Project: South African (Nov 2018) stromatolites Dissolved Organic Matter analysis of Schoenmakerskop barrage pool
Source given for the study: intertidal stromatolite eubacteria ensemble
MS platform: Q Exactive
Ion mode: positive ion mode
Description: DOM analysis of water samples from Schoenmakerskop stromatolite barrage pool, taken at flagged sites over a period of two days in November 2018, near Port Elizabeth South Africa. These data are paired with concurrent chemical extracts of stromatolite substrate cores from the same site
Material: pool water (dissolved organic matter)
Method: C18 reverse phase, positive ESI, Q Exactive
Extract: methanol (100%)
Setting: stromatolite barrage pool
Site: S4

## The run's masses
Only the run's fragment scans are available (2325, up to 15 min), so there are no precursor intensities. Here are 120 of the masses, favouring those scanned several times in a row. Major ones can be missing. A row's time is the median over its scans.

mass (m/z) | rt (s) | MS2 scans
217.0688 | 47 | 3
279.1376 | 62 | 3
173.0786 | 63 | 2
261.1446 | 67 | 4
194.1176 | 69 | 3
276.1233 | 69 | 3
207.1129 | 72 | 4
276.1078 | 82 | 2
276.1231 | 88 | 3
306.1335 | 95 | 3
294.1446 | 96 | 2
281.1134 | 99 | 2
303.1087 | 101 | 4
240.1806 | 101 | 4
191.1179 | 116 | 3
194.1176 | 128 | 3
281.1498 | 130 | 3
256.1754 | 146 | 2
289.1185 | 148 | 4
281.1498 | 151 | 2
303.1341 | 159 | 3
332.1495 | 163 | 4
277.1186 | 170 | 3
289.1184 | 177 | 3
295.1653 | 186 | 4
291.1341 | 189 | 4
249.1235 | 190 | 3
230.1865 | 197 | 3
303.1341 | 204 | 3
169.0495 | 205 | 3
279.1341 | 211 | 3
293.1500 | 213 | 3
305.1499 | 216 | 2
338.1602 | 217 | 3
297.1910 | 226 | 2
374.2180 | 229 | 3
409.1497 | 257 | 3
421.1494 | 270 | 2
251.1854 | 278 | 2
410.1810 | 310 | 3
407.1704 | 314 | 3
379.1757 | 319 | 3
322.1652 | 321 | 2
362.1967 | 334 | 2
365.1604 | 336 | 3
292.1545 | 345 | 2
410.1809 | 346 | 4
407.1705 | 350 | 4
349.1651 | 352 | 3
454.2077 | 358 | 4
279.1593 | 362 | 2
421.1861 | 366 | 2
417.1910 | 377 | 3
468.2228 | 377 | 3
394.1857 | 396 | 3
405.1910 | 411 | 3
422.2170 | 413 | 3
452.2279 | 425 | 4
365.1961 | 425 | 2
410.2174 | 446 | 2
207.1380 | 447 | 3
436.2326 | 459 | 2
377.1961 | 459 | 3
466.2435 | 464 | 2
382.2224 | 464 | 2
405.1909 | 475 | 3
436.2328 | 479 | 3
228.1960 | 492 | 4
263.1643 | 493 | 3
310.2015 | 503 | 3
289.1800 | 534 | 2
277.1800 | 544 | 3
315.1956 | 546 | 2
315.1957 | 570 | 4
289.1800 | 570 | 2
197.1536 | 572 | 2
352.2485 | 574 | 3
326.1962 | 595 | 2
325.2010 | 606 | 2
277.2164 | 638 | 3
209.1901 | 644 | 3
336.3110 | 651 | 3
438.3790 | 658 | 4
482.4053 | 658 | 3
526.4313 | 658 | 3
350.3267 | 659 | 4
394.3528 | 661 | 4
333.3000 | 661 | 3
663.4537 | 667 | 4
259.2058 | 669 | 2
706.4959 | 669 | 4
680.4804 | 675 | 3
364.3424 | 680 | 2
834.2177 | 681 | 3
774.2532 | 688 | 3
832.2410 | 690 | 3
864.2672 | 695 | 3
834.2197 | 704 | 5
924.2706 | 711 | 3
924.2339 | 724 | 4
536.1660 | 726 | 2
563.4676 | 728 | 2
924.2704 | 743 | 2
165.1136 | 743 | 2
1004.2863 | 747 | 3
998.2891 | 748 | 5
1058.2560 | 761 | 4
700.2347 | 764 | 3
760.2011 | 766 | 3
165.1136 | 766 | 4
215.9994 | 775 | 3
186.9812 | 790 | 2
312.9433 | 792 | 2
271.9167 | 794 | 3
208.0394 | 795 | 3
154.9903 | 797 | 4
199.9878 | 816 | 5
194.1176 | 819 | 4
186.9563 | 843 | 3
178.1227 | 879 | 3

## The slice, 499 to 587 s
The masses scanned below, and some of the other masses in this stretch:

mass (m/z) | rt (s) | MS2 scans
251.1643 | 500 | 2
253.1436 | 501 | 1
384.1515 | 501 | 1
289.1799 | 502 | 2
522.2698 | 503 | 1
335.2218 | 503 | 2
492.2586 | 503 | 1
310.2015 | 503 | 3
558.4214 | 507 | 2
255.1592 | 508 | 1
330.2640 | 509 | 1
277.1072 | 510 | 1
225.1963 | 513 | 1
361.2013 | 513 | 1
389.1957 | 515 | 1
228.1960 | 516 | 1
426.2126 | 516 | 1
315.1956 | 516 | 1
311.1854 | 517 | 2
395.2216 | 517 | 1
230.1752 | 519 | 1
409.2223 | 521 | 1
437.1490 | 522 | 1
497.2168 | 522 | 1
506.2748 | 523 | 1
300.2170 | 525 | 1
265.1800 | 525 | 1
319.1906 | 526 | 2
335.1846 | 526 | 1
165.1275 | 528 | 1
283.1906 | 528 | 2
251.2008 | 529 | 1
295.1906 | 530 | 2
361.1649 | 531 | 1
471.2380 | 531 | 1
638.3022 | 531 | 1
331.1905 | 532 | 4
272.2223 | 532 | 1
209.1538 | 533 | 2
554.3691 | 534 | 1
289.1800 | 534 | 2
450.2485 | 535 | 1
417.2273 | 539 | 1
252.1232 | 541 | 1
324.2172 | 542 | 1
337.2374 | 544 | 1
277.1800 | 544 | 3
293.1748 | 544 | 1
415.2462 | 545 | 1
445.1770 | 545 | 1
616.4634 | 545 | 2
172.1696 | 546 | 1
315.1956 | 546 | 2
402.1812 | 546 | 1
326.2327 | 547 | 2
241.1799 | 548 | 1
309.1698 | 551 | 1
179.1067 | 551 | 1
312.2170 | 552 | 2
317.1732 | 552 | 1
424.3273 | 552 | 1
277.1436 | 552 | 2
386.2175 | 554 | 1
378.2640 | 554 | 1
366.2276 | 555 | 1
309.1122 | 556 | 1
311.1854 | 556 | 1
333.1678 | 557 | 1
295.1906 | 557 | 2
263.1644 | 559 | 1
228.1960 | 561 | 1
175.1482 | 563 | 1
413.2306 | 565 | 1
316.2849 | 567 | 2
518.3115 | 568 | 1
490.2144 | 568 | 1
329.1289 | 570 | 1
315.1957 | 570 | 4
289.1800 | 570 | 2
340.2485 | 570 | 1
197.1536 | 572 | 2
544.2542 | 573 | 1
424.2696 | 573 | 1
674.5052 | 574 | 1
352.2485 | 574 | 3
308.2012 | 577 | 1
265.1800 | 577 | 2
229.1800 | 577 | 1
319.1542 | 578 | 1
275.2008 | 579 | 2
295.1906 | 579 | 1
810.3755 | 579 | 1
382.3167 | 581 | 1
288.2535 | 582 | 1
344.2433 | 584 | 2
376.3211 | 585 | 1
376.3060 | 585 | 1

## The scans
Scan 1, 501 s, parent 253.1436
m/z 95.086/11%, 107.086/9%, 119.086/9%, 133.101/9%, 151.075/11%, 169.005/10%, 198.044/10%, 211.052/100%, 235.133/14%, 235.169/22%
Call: The ion is C14H21O4+. Much of the strong signal is not assigned to this ion.

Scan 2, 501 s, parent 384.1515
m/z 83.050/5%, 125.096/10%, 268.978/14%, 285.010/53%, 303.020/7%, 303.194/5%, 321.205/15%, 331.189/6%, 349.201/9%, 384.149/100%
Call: Reads as siloxane background ion. A better scan would help confirm this.

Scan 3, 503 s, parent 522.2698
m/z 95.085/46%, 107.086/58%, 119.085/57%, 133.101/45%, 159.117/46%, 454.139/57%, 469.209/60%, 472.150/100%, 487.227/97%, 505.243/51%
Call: The ion is C27H40NO9+.
Assigned peaks: 95.085: C7H11+ | 107.086: C8H11+ | 119.085: C9H11+ | 133.101: C10H13+ | 159.117: C12H15+ | 505.243: C27H37O9+ loss of NH3

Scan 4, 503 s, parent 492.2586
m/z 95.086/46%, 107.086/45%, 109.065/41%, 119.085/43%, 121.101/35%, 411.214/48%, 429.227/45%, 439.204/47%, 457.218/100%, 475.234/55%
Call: Likely formula C26H34O8 ([M+NH4]+, ion C26H38NO8+). A better scan would help confirm this.
Assigned peaks: 95.086: C7H11+ | 107.086: C8H11+ | 109.065: C7H9O+ | 119.085: C9H11+ | 429.227: C25H33O6+ loss of CH5NO2 | 475.234: C26H35O8+ loss of NH3

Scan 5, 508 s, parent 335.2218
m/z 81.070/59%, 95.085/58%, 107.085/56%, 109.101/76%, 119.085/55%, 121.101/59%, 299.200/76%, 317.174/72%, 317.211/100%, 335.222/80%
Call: Likely formula C20H30O4 ([M+H]+, ion C20H31O4+).
Assigned peaks: 81.070: C6H9+ | 95.085: C7H11+ | 107.085: C8H11+ | 109.101: C8H13+ | 119.085: C9H11+ | 299.200: C20H27O2+ loss of 2 H2O | 317.211: C20H29O3+ loss of H2O | 335.222: C20H31O4+ (precursor)

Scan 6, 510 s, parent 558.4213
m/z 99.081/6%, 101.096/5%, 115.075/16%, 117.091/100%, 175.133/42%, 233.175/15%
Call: Tentatively PPG (9), CC(O)COC(C)COC(C)COC(C)COC(C)COC(C)COC(C)COC(C)COC(C)CO (C27H56O10, [M+NH4]+). Class: Organooxygen compounds.
Assigned peaks: 99.081: C6H11O+ | 101.096: C6H13O+ | 115.075: C6H11O2+ | 117.091: C6H13O2+ | 175.133: C9H19O3+ | 233.175: C12H25O4+
Possible structures for C27H56O10 [M+NH4]+ (probability): PPG (9), CC(O)COC(C)COC(C)COC(C)COC(C)COC(C)COC(C)COC(C)COC(C)CO: 65% | none of these: 35%

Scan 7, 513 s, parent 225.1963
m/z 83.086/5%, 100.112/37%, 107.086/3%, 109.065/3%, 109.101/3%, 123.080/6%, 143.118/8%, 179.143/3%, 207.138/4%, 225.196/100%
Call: Tentatively Dicyclohexylurea, O=C(NC1CCCCC1)NC1CCCCC1 (C13H24N2O, [M+H]+).
Assigned peaks: 83.086: C6H11+ | 100.112: C6H14N+ | 107.086: C8H11+ | 109.065: C7H9O+ | 109.101: C8H13+ | 123.080: C8H11O+ | 143.118: C7H15N2O+ loss of C6H10 | 179.143: C12H19O+ loss of CH6N2 | 225.196: C13H25N2O+ (precursor)
Possible structures for C13H24N2O [M+H]+ (probability): Dicyclohexylurea, O=C(NC1CCCCC1)NC1CCCCC1: 70% | none of these: 30%

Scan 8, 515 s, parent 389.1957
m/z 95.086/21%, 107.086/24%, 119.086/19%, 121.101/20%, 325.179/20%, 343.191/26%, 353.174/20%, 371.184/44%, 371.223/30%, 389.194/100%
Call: Likely formula C22H28O6 ([M+H]+, ion C22H29O6+).
Assigned peaks: 95.086: C7H11+ | 107.086: C8H11+ | 119.086: C9H11+ | 325.179: C21H25O3+ loss of CH2O2 + H2O | 343.191: C21H27O4+ loss of CH2O2 | 371.184: C22H27O5+ loss of H2O | 389.194: C22H29O6+ (precursor)

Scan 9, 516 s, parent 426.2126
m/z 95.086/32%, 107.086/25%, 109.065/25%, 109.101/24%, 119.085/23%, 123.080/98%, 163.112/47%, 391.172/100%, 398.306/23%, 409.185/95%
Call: Best ion formula, uncertain: C21H32NO8+.
Assigned peaks: 95.086: C7H11+ | 107.086: C8H11+ | 109.065: C7H9O+ | 109.101: C8H13+ | 119.085: C9H11+ | 123.080: C8H11O+ | 163.112: C11H15O+ | 409.185: C21H29O8+ loss of NH3

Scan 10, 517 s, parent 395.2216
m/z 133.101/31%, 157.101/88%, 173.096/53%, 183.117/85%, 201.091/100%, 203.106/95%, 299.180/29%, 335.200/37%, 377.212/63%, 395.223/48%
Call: The ion is C25H31O4+.
Assigned peaks: 133.101: C10H13+ | 157.101: C12H13+ | 173.096: C12H13O+ | 183.117: C14H15+ | 201.091: C13H13O2+ | 203.106: C13H15O2+ | 299.180: C23H23+ | 335.200: C23H27O2+ loss of C2H4O2 | 377.212: C25H29O3+ loss of H2O | 395.223: C25H31O4+ (precursor)

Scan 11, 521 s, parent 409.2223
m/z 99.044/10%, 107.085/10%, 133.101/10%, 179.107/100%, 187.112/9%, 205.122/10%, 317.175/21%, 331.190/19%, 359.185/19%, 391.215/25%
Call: The ion is C22H33O7+.
Assigned peaks: 99.044: C5H7O2+ | 107.085: C8H11+ | 133.101: C10H13+ | 179.107: C11H15O2+ | 187.112: C13H15O+ | 205.122: C13H17O2+ | 317.175: C19H25O4+ loss of C3H8O3 | 331.190: C20H27O4+ loss of C2H6O3 | 359.185: C21H27O5+

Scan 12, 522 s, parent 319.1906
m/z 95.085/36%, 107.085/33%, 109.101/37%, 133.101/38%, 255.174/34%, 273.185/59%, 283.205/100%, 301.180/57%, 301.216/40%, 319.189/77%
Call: The ion is C19H27O4+.
Assigned peaks: 95.085: C7H11+ | 107.085: C8H11+ | 109.101: C8H13+ | 133.101: C10H13+ | 255.174: C18H23O+ loss of CH2O2 + H2O | 273.185: C18H25O2+ loss of CH2O2 | 301.180: C19H25O3+ loss of H2O | 319.189: C19H27O4+ (precursor)

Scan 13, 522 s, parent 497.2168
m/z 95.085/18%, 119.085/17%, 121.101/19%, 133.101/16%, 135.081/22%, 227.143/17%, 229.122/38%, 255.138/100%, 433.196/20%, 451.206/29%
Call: Best ion formula, uncertain: C26H34NaO8+. Another ion of the same compound would help confirm this.
Assigned peaks: 95.085: C7H11+ | 119.085: C9H11+ | 133.101: C10H13+ | 135.081: C9H11O+ | 227.143: C16H19O+ | 229.122: C15H17O2+ | 255.138: C17H19O2+

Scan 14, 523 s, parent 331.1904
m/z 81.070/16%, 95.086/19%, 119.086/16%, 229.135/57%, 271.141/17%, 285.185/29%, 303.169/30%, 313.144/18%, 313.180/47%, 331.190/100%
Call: The ion is C20H27O4+.
Assigned peaks: 81.070: C6H9+ | 95.086: C7H11+ | 119.086: C9H11+ | 285.185: C19H25O2+ loss of CH2O2 | 313.180: C20H25O3+ loss of H2O | 331.190: C20H27O4+ (precursor)

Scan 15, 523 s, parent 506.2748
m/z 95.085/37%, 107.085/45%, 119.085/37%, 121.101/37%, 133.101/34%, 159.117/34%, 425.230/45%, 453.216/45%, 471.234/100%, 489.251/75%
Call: Best ion formula, uncertain: C27H40NO8+.
Assigned peaks: 95.085: C7H11+ | 107.085: C8H11+ | 119.085: C9H11+ | 133.101: C10H13+ | 159.117: C12H15+

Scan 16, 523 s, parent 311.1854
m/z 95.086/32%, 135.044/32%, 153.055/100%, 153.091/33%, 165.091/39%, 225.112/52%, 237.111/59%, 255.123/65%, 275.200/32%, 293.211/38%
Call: Likely formula C17H26O5 ([M+H]+, ion C17H27O5+).
Assigned peaks: 95.086: C7H11+ | 135.044: C8H7O2+ | 153.055: C8H9O3+ | 153.091: C9H13O2+ | 165.091: C10H13O2+ | 225.112: C12H17O4+ loss of C5H10O | 237.111: C13H17O4+ loss of C4H10O | 255.123: C13H19O5+ loss of C4H8

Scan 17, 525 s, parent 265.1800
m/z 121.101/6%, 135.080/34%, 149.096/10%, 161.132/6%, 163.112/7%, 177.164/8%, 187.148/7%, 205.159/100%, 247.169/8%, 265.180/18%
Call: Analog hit: Canangalia H | COC(=O)C=C(C)CCC1C(C)(O)CCC(O)C1(C)C | [M+H-2H2O]+ | delta +15.9949 | +O. That gives C16H25O3+. Treat the relationship as a lead only.
Assigned peaks: 135.080: C9H11O+ | 149.096: C10H13O+ | 161.132: C12H17+ | 163.112: C11H15O+ | 205.159: C14H21O+ loss of C2H4O2 | 265.180: C16H25O3+ (precursor)

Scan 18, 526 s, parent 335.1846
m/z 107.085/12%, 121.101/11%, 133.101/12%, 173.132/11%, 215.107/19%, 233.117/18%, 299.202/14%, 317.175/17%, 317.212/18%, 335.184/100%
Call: The ion is C19H27O5+. A better scan would help confirm this.
Assigned peaks: 107.085: C8H11+ | 133.101: C10H13+ | 173.132: C13H17+ | 215.107: C14H15O2+ | 233.117: C14H17O3+ | 317.175: C19H25O4+ loss of H2O | 335.184: C19H27O5+ (precursor)

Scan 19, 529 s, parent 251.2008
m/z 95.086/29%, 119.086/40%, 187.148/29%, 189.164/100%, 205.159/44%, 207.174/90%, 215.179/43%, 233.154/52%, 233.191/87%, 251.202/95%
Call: The ion is C16H27O2+.
Assigned peaks: 95.086: C7H11+ | 119.086: C9H11+ | 187.148: C14H19+ | 189.164: C14H21+ loss of C2H6O2 | 205.159: C14H21O+ loss of C2H6O | 207.174: C14H23O+ loss of C2H4O | 215.179: C16H23+ loss of 2 H2O | 233.191: C16H25O+ loss of H2O | 251.202: C16H27O2+ (precursor)

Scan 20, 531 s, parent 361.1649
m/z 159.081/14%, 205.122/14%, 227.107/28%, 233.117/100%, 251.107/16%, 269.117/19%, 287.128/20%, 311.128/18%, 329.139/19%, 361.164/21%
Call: The ion is C20H25O6+.
Assigned peaks: 159.081: C11H11O+ | 205.122: C13H17O2+ | 227.107: C15H15O2+ | 233.117: C14H17O3+ | 251.107: C17H15O2+ | 269.117: C17H17O3+ loss of C3H8O3 | 287.128: C17H19O4+ loss of C3H6O2 | 311.128: C19H19O4+ | 329.139: C19H21O5+ loss of CH4O | 361.164: C20H25O6+ (precursor)

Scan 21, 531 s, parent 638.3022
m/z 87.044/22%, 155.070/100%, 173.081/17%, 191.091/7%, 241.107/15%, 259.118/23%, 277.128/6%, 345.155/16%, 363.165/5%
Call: [M+NH4]+ of C28H44O15, probably CC(O)CC(=O)OC(C)CC(=O)OC(C)CC(=O)OC(C)CC(=O)OC(C)CC(=O)OC(C)CC(=O)OC(C)CC(=O)O. Class: Carboxylic acids and derivatives.
Assigned peaks: 87.044: C4H7O2+ | 155.070: C8H11O3+ | 173.081: C8H13O4+ | 191.091: C8H15O5+ | 241.107: C12H17O5+ | 259.118: C12H19O6+ | 277.128: C12H21O7+ | 345.155: C16H25O8+ | 363.165: C16H27O9+
Possible structures for C28H44O15 [M+NH4]+ (probability): CC(O)CC(=O)OC(C)CC(=O)OC(C)CC(=O)OC(C)CC(=O)OC(C)CC(=O)OC(C)CC(=O)OC(C)CC(=O)O: 75% | none of these: 25%

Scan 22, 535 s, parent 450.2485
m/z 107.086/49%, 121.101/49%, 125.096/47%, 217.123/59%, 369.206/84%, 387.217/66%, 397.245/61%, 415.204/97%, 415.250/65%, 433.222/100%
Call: Likely formula C24H32O7 ([M+NH4]+, ion C24H36NO7+).
Assigned peaks: 107.086: C8H11+ | 125.096: C8H13O+ | 217.123: C14H17O2+ | 369.206: C23H29O4+ | 387.217: C23H31O5+ loss of CH5NO2 | 433.222: C24H33O7+ loss of NH3

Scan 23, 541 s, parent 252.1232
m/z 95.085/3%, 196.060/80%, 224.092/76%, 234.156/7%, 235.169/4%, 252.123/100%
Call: [M+H]+ of C13H17NO4, probably CCOC(=O)c1cc(C(=O)OCC)c(C)nc1C. Class: Pyridines and derivatives.
Assigned peaks: 95.085: C7H11+ | 196.060: C9H10NO4+ loss of C4H8 | 224.092: C11H14NO4+ loss of C2H4 | 252.123: C13H18NO4+ (precursor)
Possible structures for C13H17NO4 [M+H]+ (probability): CCOC(=O)c1cc(C(=O)OCC)c(C)nc1C: 71% | diethyl 2-ethylpyridine-3,5-dicarboxylate, CCOC(=O)c1cnc(CC)c(C(=O)OCC)c1: 8% | none of these: 21%

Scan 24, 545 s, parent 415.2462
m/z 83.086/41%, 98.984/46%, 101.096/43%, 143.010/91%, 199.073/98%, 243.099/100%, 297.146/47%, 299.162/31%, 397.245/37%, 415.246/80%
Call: [M+H]+ of C18H39O8P; probably bis(2-butoxyethyl) 2-(3-hydroxybutoxy)ethyl phosphate, CCCCOCCOP(=O)(OCCOCCCC)OCCOCCC(C)O or a near isomer.
Assigned peaks: 83.086: C6H11+ | 98.984: H4O4P+ | 101.096: C6H13O+ | 143.010: C2H8O5P+ | 199.073: C6H16O5P+ | 243.099: C8H20O6P+ | 297.146: C12H26O6P+ | 299.162: C12H28O6P+ | 415.246: C18H40O8P+ (precursor)

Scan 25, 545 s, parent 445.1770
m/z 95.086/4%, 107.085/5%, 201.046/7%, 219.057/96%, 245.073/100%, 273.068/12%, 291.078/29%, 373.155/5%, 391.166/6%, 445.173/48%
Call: Fragments with one fitting formula: 107.085 C8H11+. Candidate ion formulas, none certain: C24H30O6P+ 0.14.

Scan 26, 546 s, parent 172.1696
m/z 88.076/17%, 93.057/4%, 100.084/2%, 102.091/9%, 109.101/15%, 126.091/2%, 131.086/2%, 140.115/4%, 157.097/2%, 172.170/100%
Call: Likely formula C10H21NO ([M+H]+, ion C10H22NO+). A better scan would help confirm this.
Assigned peaks: 88.076: C4H10NO+ loss of C6H12 | 102.091: C5H12NO+ loss of C5H10 | 109.101: C8H13+ | 172.170: C10H22NO+ (precursor)
Possible structures for C10H21NO [M+H]+ (probability): Decanamide, CCCCCCCCCC(N)=O: 11% | N,N-Dimethyloctanamide, CCCCCCCC(=O)N(C)C: 6% | none of these: 83%

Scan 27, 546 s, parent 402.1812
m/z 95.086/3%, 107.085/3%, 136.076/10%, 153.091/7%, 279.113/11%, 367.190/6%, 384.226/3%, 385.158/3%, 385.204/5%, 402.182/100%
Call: Candidate ion formulas, none certain: C24H24N3O3+ 0.87. Top candidate: [M+H]+ of C24H23N3O3. Under C24H24N3O3+: peaks explained: 279.113 C17H15N2O2+, 153.091 C9H13O2+, 136.076 C8H10NO+, 107.085 C8H11+, 95.086 C7H11+.

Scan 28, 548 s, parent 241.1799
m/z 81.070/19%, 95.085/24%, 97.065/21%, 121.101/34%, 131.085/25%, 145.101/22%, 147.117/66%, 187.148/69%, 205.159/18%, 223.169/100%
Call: A weak lead: FA 14:2;O, C14H24O3, [M+H]+.
Assigned peaks: 81.070: C6H9+ | 95.085: C7H11+ | 97.065: C6H9O+ | 131.085: C10H11+ | 145.101: C11H13+ | 147.117: C11H15+ | 187.148: C14H19+ loss of 3 H2O | 205.159: C14H21O+ loss of 2 H2O | 223.169: C14H23O2+ loss of H2O

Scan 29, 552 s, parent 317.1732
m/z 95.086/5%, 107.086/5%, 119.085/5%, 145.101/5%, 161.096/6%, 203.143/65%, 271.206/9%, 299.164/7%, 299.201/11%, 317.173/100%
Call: Best ion formula, uncertain: C17H26NaO4+. Another ion of the same compound would help confirm this.
Assigned peaks: 95.086: C7H11+ | 107.086: C8H11+ | 119.085: C9H11+ | 145.101: C11H13+ | 161.096: C11H13O+ | 203.143: C14H19O+ | 317.173: C17H26NaO4+ (precursor)

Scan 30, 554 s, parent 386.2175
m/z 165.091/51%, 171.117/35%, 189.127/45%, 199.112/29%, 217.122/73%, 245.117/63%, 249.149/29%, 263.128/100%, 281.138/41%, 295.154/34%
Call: Likely formula C19H28O7 ([M+NH4]+, ion C19H32NO7+). Class: Prenol lipids.
Assigned peaks: 165.091: C10H13O2+ | 171.117: C13H15+ | 189.127: C13H17O+ | 199.112: C14H15O+ | 249.149: C15H21O3+ | 281.138: C15H21O5+ | 295.154: C16H23O5+ loss of C3H9NO2

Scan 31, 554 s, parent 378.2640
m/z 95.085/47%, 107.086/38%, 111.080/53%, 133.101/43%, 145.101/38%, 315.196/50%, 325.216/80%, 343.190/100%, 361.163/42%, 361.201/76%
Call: The ion is C22H36NO4+.
Assigned peaks: 95.085: C7H11+ | 107.086: C8H11+ | 111.080: C7H11O+ | 133.101: C10H13+ | 145.101: C11H13+ | 315.196: C20H27O3+ | 325.216: C22H29O2+ loss of 2 H2O + NH3

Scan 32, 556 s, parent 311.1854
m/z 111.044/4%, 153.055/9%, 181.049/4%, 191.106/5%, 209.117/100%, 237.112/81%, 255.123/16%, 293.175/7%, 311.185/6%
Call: Likely formula C17H26O5 ([M+H]+, ion C17H27O5+).
Assigned peaks: 111.044: C6H7O2+ | 153.055: C8H9O3+ | 181.049: C9H9O4+ | 191.106: C12H15O2+ | 209.117: C12H17O3+ | 237.112: C13H17O4+ loss of C4H10O | 255.123: C13H19O5+ loss of C4H8 | 293.175: C17H25O4+ loss of H2O | 311.185: C17H27O5+ (precursor)

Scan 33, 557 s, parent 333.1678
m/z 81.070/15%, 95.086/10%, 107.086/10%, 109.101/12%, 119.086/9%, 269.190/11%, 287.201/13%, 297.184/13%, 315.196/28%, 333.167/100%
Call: Appears at about the same time as scan 32, and together they fit one molecule, C17H26O5, as [M+H]+ there and [M+Na]+ here. So this ion is probably C17H26NaO5+.
Assigned peaks: 81.070: C6H9+ | 95.086: C7H11+ | 107.086: C8H11+ | 109.101: C8H13+ | 119.086: C9H11+ | 333.167: C17H26NaO5+ (precursor)

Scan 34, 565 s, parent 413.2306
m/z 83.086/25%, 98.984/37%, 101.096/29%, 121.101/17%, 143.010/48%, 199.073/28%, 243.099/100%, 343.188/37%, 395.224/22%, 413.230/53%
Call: Likely formula C18H37O8P ([M+H]+, ion C18H38O8P+). Class: Organic phosphoric acids and derivatives.
Assigned peaks: 83.086: C6H11+ | 98.984: H4O4P+ | 101.096: C6H13O+ | 143.010: C2H8O5P+ | 199.073: C6H16O5P+ | 243.099: C8H20O6P+ | 343.188: C14H32O7P+ loss of C4H6O | 413.230: C18H38O8P+ (precursor)

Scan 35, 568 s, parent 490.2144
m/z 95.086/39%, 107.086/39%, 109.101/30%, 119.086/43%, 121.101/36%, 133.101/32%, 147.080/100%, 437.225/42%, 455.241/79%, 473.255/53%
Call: Fragments with one fitting formula: 133.101 C10H13+, 119.086 C9H11+, 109.101 C8H13+, 107.086 C8H11+, 95.086 C7H11+.

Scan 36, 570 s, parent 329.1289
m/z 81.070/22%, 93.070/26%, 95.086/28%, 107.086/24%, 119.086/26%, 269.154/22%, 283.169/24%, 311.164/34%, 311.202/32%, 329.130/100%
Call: Fragments with one fitting formula: 119.086 C9H11+, 107.086 C8H11+, 95.086 C7H11+, 93.070 C7H9+, 81.070 C6H9+.

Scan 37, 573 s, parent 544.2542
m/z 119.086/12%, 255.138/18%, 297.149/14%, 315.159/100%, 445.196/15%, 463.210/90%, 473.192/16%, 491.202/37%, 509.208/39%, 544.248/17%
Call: Fragments with one fitting formula: 119.086 C9H11+.

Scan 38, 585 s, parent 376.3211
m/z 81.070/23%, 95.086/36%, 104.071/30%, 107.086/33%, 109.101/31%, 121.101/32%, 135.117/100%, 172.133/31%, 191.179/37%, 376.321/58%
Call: The ion is C24H42NO2+. A better scan would help confirm this.
Assigned peaks: 81.070: C6H9+ | 95.086: C7H11+ | 104.071: C4H10NO2+ | 107.086: C8H11+ | 109.101: C8H13+ | 135.117: C10H15+ | 172.133: C9H18NO2+ | 191.179: C14H23+ | 376.321: C24H42NO2+ (precursor)

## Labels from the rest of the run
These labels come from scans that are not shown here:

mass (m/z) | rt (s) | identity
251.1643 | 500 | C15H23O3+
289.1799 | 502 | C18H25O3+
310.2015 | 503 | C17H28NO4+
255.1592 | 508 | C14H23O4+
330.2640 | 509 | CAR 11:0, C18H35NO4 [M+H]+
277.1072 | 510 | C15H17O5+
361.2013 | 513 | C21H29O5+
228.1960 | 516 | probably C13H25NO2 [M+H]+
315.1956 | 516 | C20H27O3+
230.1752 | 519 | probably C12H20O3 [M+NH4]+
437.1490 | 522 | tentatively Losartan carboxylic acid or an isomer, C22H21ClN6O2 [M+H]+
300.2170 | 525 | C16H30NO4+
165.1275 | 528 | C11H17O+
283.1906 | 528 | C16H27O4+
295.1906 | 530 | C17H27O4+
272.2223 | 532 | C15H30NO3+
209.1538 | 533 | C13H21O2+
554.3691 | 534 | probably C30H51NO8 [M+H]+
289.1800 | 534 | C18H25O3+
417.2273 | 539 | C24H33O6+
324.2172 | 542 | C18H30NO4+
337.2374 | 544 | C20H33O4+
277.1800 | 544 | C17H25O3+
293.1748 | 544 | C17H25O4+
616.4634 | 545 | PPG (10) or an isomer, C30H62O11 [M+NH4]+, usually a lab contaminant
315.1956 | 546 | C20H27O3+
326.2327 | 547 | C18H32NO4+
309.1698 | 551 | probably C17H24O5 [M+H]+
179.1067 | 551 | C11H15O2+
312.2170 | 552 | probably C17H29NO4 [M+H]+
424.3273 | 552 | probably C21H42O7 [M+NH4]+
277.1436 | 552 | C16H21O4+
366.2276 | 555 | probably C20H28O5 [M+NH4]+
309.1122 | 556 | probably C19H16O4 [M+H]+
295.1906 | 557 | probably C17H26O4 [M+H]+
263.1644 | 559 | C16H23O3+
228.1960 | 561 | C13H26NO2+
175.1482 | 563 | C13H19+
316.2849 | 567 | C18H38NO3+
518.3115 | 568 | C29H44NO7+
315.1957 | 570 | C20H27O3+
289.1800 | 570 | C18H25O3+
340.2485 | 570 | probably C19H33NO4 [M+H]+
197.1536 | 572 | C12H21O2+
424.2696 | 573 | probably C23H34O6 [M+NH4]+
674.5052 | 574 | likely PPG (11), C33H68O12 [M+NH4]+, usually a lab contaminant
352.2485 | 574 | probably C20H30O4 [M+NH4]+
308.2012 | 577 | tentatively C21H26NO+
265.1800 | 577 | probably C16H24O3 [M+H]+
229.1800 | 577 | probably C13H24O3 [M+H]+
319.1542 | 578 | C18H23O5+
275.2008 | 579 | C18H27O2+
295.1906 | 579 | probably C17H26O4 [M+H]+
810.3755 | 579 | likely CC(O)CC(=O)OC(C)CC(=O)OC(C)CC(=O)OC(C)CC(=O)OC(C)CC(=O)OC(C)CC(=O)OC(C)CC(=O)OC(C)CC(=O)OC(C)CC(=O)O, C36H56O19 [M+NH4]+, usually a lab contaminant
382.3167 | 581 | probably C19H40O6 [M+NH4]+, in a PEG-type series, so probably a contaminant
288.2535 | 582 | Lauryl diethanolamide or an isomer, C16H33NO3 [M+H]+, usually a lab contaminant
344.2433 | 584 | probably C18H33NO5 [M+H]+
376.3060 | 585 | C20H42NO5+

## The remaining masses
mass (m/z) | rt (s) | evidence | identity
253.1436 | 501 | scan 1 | probably C14H21O4+ (the spectrum may be mixed)
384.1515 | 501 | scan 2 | probably a siloxane background ion
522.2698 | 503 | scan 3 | C27H40NO9+
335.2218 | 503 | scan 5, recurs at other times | probably C20H30O4 [M+H]+ (perhaps background, or a peak's tail)
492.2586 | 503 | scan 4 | probably C26H34O8 [M+NH4]+
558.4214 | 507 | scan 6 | tentatively PPG (9), C27H56O10 [M+NH4]+, usually a lab contaminant
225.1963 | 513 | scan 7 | tentatively Dicyclohexylurea, C13H24N2O [M+H]+, usually a lab contaminant
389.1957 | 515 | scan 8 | probably C22H28O6 [M+H]+
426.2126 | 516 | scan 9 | tentatively C21H32NO8+
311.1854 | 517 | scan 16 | probably C17H26O5 [M+H]+
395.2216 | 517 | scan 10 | C25H31O4+
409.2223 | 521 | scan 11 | C22H33O7+
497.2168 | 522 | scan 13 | tentatively C26H34NaO8+
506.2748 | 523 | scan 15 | tentatively C27H40NO8+
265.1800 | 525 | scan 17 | C16H25O3+
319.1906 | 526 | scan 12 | C19H27O4+
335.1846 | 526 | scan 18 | probably C19H27O5+
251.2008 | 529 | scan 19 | C16H27O2+
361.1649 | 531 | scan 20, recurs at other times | C20H25O6+ (perhaps background, or a peak's tail)
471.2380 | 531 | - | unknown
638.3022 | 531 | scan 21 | likely CC(O)CC(=O)OC(C)CC(=O)OC(C)CC(=O)OC(C)CC(=O)OC(C)CC(=O)OC(C)CC(=O)OC(C)CC(=O)O, C28H44O15 [M+NH4]+, usually a lab contaminant
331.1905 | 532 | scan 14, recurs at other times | C20H27O4+ (perhaps background, or a peak's tail)
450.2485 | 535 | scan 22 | probably C24H32O7 [M+NH4]+
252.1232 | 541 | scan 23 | likely CCOC(=O)c1cc(C(=O)OCC)c(C)nc1C, C13H17NO4 [M+H]+
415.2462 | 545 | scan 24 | likely bis(2-butoxyethyl) 2-(3-hydroxybutoxy)ethyl phosphate or an isomer, C18H39O8P [M+H]+, usually a lab contaminant
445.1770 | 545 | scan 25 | unknown
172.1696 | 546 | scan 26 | probably C10H21NO [M+H]+
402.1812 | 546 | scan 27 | unknown
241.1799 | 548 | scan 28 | tentatively FA 14:2;O, C14H24O3 [M+H]+
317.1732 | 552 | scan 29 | tentatively C17H26NaO4+
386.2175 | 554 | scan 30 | probably C19H28O7 [M+NH4]+
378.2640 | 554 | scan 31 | C22H36NO4+
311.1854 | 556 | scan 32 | probably C17H26O5 [M+H]+
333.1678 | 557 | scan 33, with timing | probably [M+Na]+ of the molecule that gives 311.1854 (C17H26O5)
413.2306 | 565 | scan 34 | probably C18H37O8P [M+H]+
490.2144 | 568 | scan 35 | unknown
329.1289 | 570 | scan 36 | unknown
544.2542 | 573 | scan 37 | unknown
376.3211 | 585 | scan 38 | probably C24H42NO2+

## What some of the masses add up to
- At 556 s, 2 masses probably come from one molecule, C17H26O5: 311.1854 [M+H]+ and 333.1678 [M+Na]+.